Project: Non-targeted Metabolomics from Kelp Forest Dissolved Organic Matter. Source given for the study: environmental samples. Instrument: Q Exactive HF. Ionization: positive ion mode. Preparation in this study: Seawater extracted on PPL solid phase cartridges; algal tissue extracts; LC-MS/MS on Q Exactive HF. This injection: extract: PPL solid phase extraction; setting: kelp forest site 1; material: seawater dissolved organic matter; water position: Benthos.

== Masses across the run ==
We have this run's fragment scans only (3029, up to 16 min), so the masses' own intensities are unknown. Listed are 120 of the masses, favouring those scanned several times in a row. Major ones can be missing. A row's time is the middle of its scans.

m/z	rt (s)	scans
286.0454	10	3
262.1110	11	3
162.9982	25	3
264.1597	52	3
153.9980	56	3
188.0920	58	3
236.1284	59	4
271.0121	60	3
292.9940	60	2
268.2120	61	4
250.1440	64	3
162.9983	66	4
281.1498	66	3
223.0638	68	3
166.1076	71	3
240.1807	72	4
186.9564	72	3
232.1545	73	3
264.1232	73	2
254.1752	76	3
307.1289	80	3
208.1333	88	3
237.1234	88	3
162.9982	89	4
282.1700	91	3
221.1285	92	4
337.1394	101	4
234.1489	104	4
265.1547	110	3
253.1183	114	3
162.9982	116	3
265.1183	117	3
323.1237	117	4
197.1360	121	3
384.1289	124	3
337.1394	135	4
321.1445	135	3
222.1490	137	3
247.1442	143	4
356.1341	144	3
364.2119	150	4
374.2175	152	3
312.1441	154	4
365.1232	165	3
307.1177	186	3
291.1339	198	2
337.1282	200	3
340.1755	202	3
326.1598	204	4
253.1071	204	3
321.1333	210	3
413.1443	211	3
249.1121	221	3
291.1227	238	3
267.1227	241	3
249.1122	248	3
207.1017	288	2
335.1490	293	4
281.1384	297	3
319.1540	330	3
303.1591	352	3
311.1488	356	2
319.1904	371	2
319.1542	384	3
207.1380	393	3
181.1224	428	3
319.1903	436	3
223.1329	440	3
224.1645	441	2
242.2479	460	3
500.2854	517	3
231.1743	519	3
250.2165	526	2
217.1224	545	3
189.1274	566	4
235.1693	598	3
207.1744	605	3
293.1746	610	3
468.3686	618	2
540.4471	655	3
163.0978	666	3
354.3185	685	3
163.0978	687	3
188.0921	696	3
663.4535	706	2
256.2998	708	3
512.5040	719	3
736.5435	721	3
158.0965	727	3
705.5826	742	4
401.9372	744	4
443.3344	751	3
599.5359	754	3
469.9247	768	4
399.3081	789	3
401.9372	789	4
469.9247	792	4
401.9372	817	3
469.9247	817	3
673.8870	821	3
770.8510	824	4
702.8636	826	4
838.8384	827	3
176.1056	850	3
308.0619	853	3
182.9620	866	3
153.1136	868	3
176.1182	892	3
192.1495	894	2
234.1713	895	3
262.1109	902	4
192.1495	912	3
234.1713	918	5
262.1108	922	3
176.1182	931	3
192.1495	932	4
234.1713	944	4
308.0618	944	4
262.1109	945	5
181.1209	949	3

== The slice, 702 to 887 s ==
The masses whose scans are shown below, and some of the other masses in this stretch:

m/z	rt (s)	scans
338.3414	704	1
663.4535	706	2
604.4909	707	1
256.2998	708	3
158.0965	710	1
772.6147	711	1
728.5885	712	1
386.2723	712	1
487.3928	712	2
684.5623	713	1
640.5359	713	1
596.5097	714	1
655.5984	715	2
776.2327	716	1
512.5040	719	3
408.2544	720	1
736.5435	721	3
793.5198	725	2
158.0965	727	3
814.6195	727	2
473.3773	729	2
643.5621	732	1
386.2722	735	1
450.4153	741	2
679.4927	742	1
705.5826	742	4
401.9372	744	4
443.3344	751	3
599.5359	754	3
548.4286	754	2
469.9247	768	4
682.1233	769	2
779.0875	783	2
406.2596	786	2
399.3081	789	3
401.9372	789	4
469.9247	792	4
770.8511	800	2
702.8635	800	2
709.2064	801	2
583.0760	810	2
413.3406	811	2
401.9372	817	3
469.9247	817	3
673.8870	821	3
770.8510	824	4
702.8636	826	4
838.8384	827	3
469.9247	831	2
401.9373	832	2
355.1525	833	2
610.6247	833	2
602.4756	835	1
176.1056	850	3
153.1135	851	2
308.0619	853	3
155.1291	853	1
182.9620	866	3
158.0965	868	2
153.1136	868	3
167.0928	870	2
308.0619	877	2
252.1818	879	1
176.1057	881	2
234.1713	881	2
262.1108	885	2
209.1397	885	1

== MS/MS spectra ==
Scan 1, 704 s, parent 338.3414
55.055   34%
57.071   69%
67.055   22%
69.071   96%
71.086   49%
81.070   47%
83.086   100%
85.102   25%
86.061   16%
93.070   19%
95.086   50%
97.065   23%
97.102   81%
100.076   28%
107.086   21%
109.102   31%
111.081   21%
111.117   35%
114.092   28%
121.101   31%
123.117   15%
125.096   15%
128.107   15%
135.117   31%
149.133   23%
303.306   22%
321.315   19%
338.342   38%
Composition C22H44NO+; not identified further. Confidence 1.00. Likely class: Fatty Acyls. May be an in-source fragment.
Peak formulas, by exact mass: 55.055 C4H7+; 57.071 C4H9+; 67.055 C5H7+; 69.071 C5H9+; 71.086 C5H11+; 81.070 C6H9+; 83.086 C6H11+; 85.102 C6H13+; 86.061 C4H8NO+; 93.070 C7H9+; 95.086 C7H11+; 97.065 C6H9O+; 97.102 C7H13+; 100.076 C5H10NO+; 107.086 C8H11+; 109.102 C8H13+; 111.081 C7H11O+; 111.117 C8H15+; 114.092 C6H12NO+; 121.101 C9H13+; 123.117 C9H15+; 125.096 C8H13O+; 128.107 C7H14NO+; 135.117 C10H15+; 149.133 C11H17+; 303.306 C22H39+ loss of H2O + NH3; 338.342 C22H44NO+ precursor

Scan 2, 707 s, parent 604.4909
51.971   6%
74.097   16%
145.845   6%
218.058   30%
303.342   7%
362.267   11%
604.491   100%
Best ion formula, uncertain: C35H67NNaO5+. This ion alone may not settle the call.

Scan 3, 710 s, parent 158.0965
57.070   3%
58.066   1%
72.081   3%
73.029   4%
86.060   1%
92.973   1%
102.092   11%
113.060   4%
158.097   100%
Composition C11H12N+; not identified further. May be an in-source fragment.

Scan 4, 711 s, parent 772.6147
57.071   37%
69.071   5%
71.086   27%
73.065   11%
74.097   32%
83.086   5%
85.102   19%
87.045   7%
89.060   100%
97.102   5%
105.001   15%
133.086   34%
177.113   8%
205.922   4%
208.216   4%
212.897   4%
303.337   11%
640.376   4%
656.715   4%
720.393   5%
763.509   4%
Composition C40H86NO12+; not identified further. Confidence 0.95. Likely class: Organooxygen compounds.
Peak formulas, by exact mass: 57.071 C4H9+; 69.071 C5H9+; 71.086 C5H11+; 73.065 C4H9O+; 83.086 C6H11+; 85.102 C6H13+; 87.045 C4H7O2+; 89.060 C4H9O2+; 97.102 C7H13+; 133.086 C6H13O3+; 177.113 C8H17O4+

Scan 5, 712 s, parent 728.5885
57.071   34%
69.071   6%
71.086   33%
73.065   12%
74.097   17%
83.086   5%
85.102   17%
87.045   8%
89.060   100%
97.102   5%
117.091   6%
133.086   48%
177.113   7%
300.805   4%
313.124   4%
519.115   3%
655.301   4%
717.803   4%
Tentatively CCCCCCCCCCCCCCCCCCOCCOCCOCCOCCOCCOCCOCCOCCOCCOCCO or a related isomer (C38H78O11, [M+NH4]+). Confidence 0.69.
Peak formulas, by exact mass: 57.071 C4H9+; 69.071 C5H9+; 71.086 C5H11+; 73.065 C4H9O+; 83.086 C6H11+; 85.102 C6H13+; 87.045 C4H7O2+; 97.102 C7H13+; 117.091 C6H13O2+

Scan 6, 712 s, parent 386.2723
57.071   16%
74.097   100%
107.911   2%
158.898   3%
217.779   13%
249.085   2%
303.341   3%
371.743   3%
Small ions: 74.097 C4H12N+. Formula candidates: C21H40NO3S+, score 0.43.

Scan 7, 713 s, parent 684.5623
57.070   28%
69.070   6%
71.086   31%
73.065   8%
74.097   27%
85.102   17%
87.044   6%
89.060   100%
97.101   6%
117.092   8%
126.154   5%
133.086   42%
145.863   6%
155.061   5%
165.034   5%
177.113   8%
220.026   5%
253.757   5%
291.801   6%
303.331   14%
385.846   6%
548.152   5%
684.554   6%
Composition C36H78NO10+; not identified further. Confidence 0.99. Likely class: Organooxygen compounds.
Peak formulas, by exact mass: 57.070 C4H9+; 69.070 C5H9+; 71.086 C5H11+; 73.065 C4H9O+; 85.102 C6H13+; 87.044 C4H7O2+; 97.101 C7H13+; 117.092 C6H13O2+

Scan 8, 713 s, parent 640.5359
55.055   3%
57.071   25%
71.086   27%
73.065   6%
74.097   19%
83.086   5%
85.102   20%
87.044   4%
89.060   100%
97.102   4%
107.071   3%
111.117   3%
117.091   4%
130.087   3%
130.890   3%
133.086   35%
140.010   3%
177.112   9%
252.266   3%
Tentatively CCCCCCCCCCCCCCCCCCOCCOCCOCCOCCOCCOCCOCCOCCO or a related isomer (C34H70O9, [M+NH4]+). Confidence 0.62. Likely class: Organooxygen compounds.
Peak formulas, by exact mass: 57.071 C4H9+; 71.086 C5H11+; 73.065 C4H9O+; 83.086 C6H11+; 85.102 C6H13+; 117.091 C6H13O2+

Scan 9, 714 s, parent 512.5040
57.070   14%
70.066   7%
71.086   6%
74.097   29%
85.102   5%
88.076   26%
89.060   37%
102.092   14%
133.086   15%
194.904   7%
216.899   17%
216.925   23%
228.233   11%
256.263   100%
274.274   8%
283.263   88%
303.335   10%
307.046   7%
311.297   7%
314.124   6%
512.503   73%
Composition C32H66NO3+; not identified further. Confidence 0.97. Likely class: Fatty Acyls. This scan alone may not settle the call.
Peak formulas, by exact mass: 57.070 C4H9+; 71.086 C5H11+; 85.102 C6H13+; 228.233 C14H30NO+; 256.263 C16H34NO+; 274.274 C16H36NO2+; 283.263 C18H35O2+; 512.503 C32H66NO3+ precursor

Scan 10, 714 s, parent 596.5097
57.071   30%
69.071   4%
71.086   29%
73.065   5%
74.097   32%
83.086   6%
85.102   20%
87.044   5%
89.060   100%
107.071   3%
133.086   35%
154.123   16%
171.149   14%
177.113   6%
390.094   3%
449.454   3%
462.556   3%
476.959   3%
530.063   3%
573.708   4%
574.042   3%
Best ion formula, uncertain: C32H70NO8+. Confidence 0.86. Likely class: Organooxygen compounds.
Peak formulas, by exact mass: 57.071 C4H9+; 69.071 C5H9+; 71.086 C5H11+; 73.065 C4H9O+; 83.086 C6H11+; 85.102 C6H13+; 87.044 C4H7O2+; 154.123 C9H16NO+

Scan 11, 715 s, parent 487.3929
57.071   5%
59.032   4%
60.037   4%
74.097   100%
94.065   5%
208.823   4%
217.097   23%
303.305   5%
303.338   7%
Small ions: 74.097 C4H12N+. Formula candidates: C27H55N2O3S+, score 0.20.

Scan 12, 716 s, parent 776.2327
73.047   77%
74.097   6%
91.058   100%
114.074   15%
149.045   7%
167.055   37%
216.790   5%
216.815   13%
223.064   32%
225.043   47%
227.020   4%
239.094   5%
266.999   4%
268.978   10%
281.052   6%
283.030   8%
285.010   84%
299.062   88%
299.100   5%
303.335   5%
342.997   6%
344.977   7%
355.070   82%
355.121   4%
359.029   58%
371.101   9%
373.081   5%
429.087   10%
Reads as siloxane background ion. Confidence 0.95.

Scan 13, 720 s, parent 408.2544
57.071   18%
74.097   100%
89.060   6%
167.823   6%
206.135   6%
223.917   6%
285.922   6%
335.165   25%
Small ions: 89.060 C4H9O2+, 74.097 C4H12N+. Formula candidates: C26H34NO3+, score 0.23.

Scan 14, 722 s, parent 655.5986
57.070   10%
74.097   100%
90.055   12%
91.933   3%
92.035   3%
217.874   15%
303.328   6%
Small ions: 90.055 C3H8NO2+, 74.097 C4H12N+, 57.070 C4H9+. Formula candidates: C39H79N2O5+, score 0.47.

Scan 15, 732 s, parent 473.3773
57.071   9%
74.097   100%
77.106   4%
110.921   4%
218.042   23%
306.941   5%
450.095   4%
Small ions: 74.097 C4H12N+. Formula candidates: C26H53N2O3S+, score 0.12.

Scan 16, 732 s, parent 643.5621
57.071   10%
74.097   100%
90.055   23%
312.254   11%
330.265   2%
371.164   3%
Formula candidates: C37H75N2O6+, score 0.90. Assuming C37H75N2O6+: assigned product ions: 312.254 C18H34NO3+, 90.055 C3H8NO2+, 74.097 C4H12N+, 57.071 C4H9+.

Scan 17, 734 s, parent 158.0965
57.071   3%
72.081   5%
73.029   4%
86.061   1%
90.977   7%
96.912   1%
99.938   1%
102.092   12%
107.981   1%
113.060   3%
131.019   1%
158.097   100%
No confident match or formula.

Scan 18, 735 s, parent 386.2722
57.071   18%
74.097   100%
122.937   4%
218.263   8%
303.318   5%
Small ions: 74.097 C4H12N+. Formula candidates: C21H40NO3S+, score 0.49.

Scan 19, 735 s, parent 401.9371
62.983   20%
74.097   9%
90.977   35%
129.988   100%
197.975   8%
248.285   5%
Reads as inorganic or metal-containing ion. Confidence 0.80.

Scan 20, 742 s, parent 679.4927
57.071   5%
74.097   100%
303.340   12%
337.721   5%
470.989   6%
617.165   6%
Small ions: 74.097 C4H12N+. Formula candidates: C35H71N2O8S+, score 0.12.

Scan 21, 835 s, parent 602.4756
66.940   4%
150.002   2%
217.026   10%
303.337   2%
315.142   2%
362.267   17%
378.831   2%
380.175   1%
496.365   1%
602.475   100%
Ion C35H65NNaO5+, likely [M+Na]+ of C35H65NO5; structure open. This ion alone may not settle the call. Confidence 0.92.
Peak formulas, by exact mass: 362.267 C20H37NNaO3+; 602.475 C35H65NNaO5+ precursor

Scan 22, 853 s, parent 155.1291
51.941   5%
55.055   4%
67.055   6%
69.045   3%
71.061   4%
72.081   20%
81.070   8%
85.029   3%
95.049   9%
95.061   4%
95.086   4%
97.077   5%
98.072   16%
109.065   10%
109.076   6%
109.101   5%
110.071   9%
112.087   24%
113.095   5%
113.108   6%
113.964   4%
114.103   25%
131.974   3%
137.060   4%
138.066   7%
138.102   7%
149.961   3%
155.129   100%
Composition C7H15N4+; not identified further. Confidence 0.99.
Peak formulas, by exact mass: 55.055 C4H7+ loss of C3H8N4; 67.055 C5H7+ loss of C2H8N4; 69.045 C3H5N2+ loss of C4H10N2; 71.061 C3H7N2+ loss of C4H8N2; 72.081 C4H10N+ loss of C3H5N3; 95.061 C5H7N2+ loss of C2H8N2; 97.077 C5H9N2+ loss of C2H6N2; 98.072 C4H8N3+ loss of C3H7N; 109.076 C6H9N2+ loss of CH6N2; 110.071 C5H8N3+ loss of C2H7N; 112.087 C5H10N3+ loss of C2H5N; 113.108 C6H13N2+ loss of CH2N2; 114.103 C5H12N3+ loss of C2H3N; 138.102 C7H12N3+ loss of NH3; 155.129 C7H15N4+ precursor

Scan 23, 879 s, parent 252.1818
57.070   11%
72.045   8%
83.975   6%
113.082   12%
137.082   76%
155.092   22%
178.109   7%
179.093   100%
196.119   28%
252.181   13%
Ion C12H22N5O+, likely [M+H]+ of C12H21N5O; structure open. Confidence 0.95.
Peak formulas, by exact mass: 57.070 C4H9+ loss of C8H13N5O; 72.045 C3H6NO+ loss of C9H16N4; 113.082 C4H9N4+ loss of C8H13NO; 137.082 C6H9N4+ loss of C6H13NO; 155.092 C6H11N4O+ loss of C6H11N; 178.109 C8H12N5+ loss of C4H10O; 179.093 C8H11N4O+ loss of C4H11N; 196.119 C8H14N5O+ loss of C4H8; 252.181 C12H22N5O+ precursor

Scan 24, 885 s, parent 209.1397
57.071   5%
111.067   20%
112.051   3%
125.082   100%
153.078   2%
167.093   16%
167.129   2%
Best ion formula, uncertain: C10H17N4O+. Confidence 0.64.
Peak formulas, by exact mass: 57.071 C4H9+ loss of C6H8N4O; 111.067 C4H7N4+ loss of C6H10O; 125.082 C5H9N4+ loss of C5H8O; 167.093 C7H11N4O+ loss of C3H6

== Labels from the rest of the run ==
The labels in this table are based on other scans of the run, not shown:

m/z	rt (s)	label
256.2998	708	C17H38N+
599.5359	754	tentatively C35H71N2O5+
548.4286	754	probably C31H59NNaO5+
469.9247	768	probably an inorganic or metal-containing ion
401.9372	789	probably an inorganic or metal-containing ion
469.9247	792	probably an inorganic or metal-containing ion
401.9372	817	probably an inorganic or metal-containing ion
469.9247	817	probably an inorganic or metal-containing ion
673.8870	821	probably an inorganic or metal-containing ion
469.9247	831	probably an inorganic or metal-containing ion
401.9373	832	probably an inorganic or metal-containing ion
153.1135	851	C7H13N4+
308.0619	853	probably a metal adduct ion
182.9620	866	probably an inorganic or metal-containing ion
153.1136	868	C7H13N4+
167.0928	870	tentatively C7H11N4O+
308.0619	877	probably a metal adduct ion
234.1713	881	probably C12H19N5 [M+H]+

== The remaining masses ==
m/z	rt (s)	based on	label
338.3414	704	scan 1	C22H44NO+
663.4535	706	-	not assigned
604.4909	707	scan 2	tentatively C35H67NNaO5+
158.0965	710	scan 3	probably C11H12N+
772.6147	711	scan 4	C40H86NO12+
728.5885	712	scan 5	tentatively CCCCCCCCCCCCCCCCCCOCCOCCOCCOCCOCCOCCOCCOCCOCCOCCO or an isomer, C38H78O11 [M+NH4]+, usually a lab contaminant
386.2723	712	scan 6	not assigned
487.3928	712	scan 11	not assigned
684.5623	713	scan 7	C36H78NO10+
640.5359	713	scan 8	tentatively CCCCCCCCCCCCCCCCCCOCCOCCOCCOCCOCCOCCOCCOCCO or an isomer, C34H70O9 [M+NH4]+, usually a lab contaminant
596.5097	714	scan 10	tentatively C32H70NO8+
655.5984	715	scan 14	not assigned
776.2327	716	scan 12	probably a siloxane background ion
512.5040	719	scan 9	probably C32H66NO3+
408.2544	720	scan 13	not assigned
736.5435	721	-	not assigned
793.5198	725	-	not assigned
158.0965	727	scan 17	not assigned
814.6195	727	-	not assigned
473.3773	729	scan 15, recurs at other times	not assigned (perhaps background, or a peak's tail)
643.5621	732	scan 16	not assigned
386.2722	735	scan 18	not assigned
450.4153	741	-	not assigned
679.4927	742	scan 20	not assigned
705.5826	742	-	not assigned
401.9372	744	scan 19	probably an inorganic or metal-containing ion
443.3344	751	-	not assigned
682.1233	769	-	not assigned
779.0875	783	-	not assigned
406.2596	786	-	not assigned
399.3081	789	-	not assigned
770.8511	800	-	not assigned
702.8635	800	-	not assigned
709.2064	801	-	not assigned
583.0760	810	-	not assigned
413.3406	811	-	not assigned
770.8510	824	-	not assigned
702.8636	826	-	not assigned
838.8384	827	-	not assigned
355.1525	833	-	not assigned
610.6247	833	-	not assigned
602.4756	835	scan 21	probably C35H65NO5 [M+Na]+
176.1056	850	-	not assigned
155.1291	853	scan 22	C7H15N4+
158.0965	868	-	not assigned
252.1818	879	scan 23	probably C12H21N5O [M+H]+
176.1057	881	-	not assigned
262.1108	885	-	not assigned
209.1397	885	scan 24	tentatively C10H17N4O+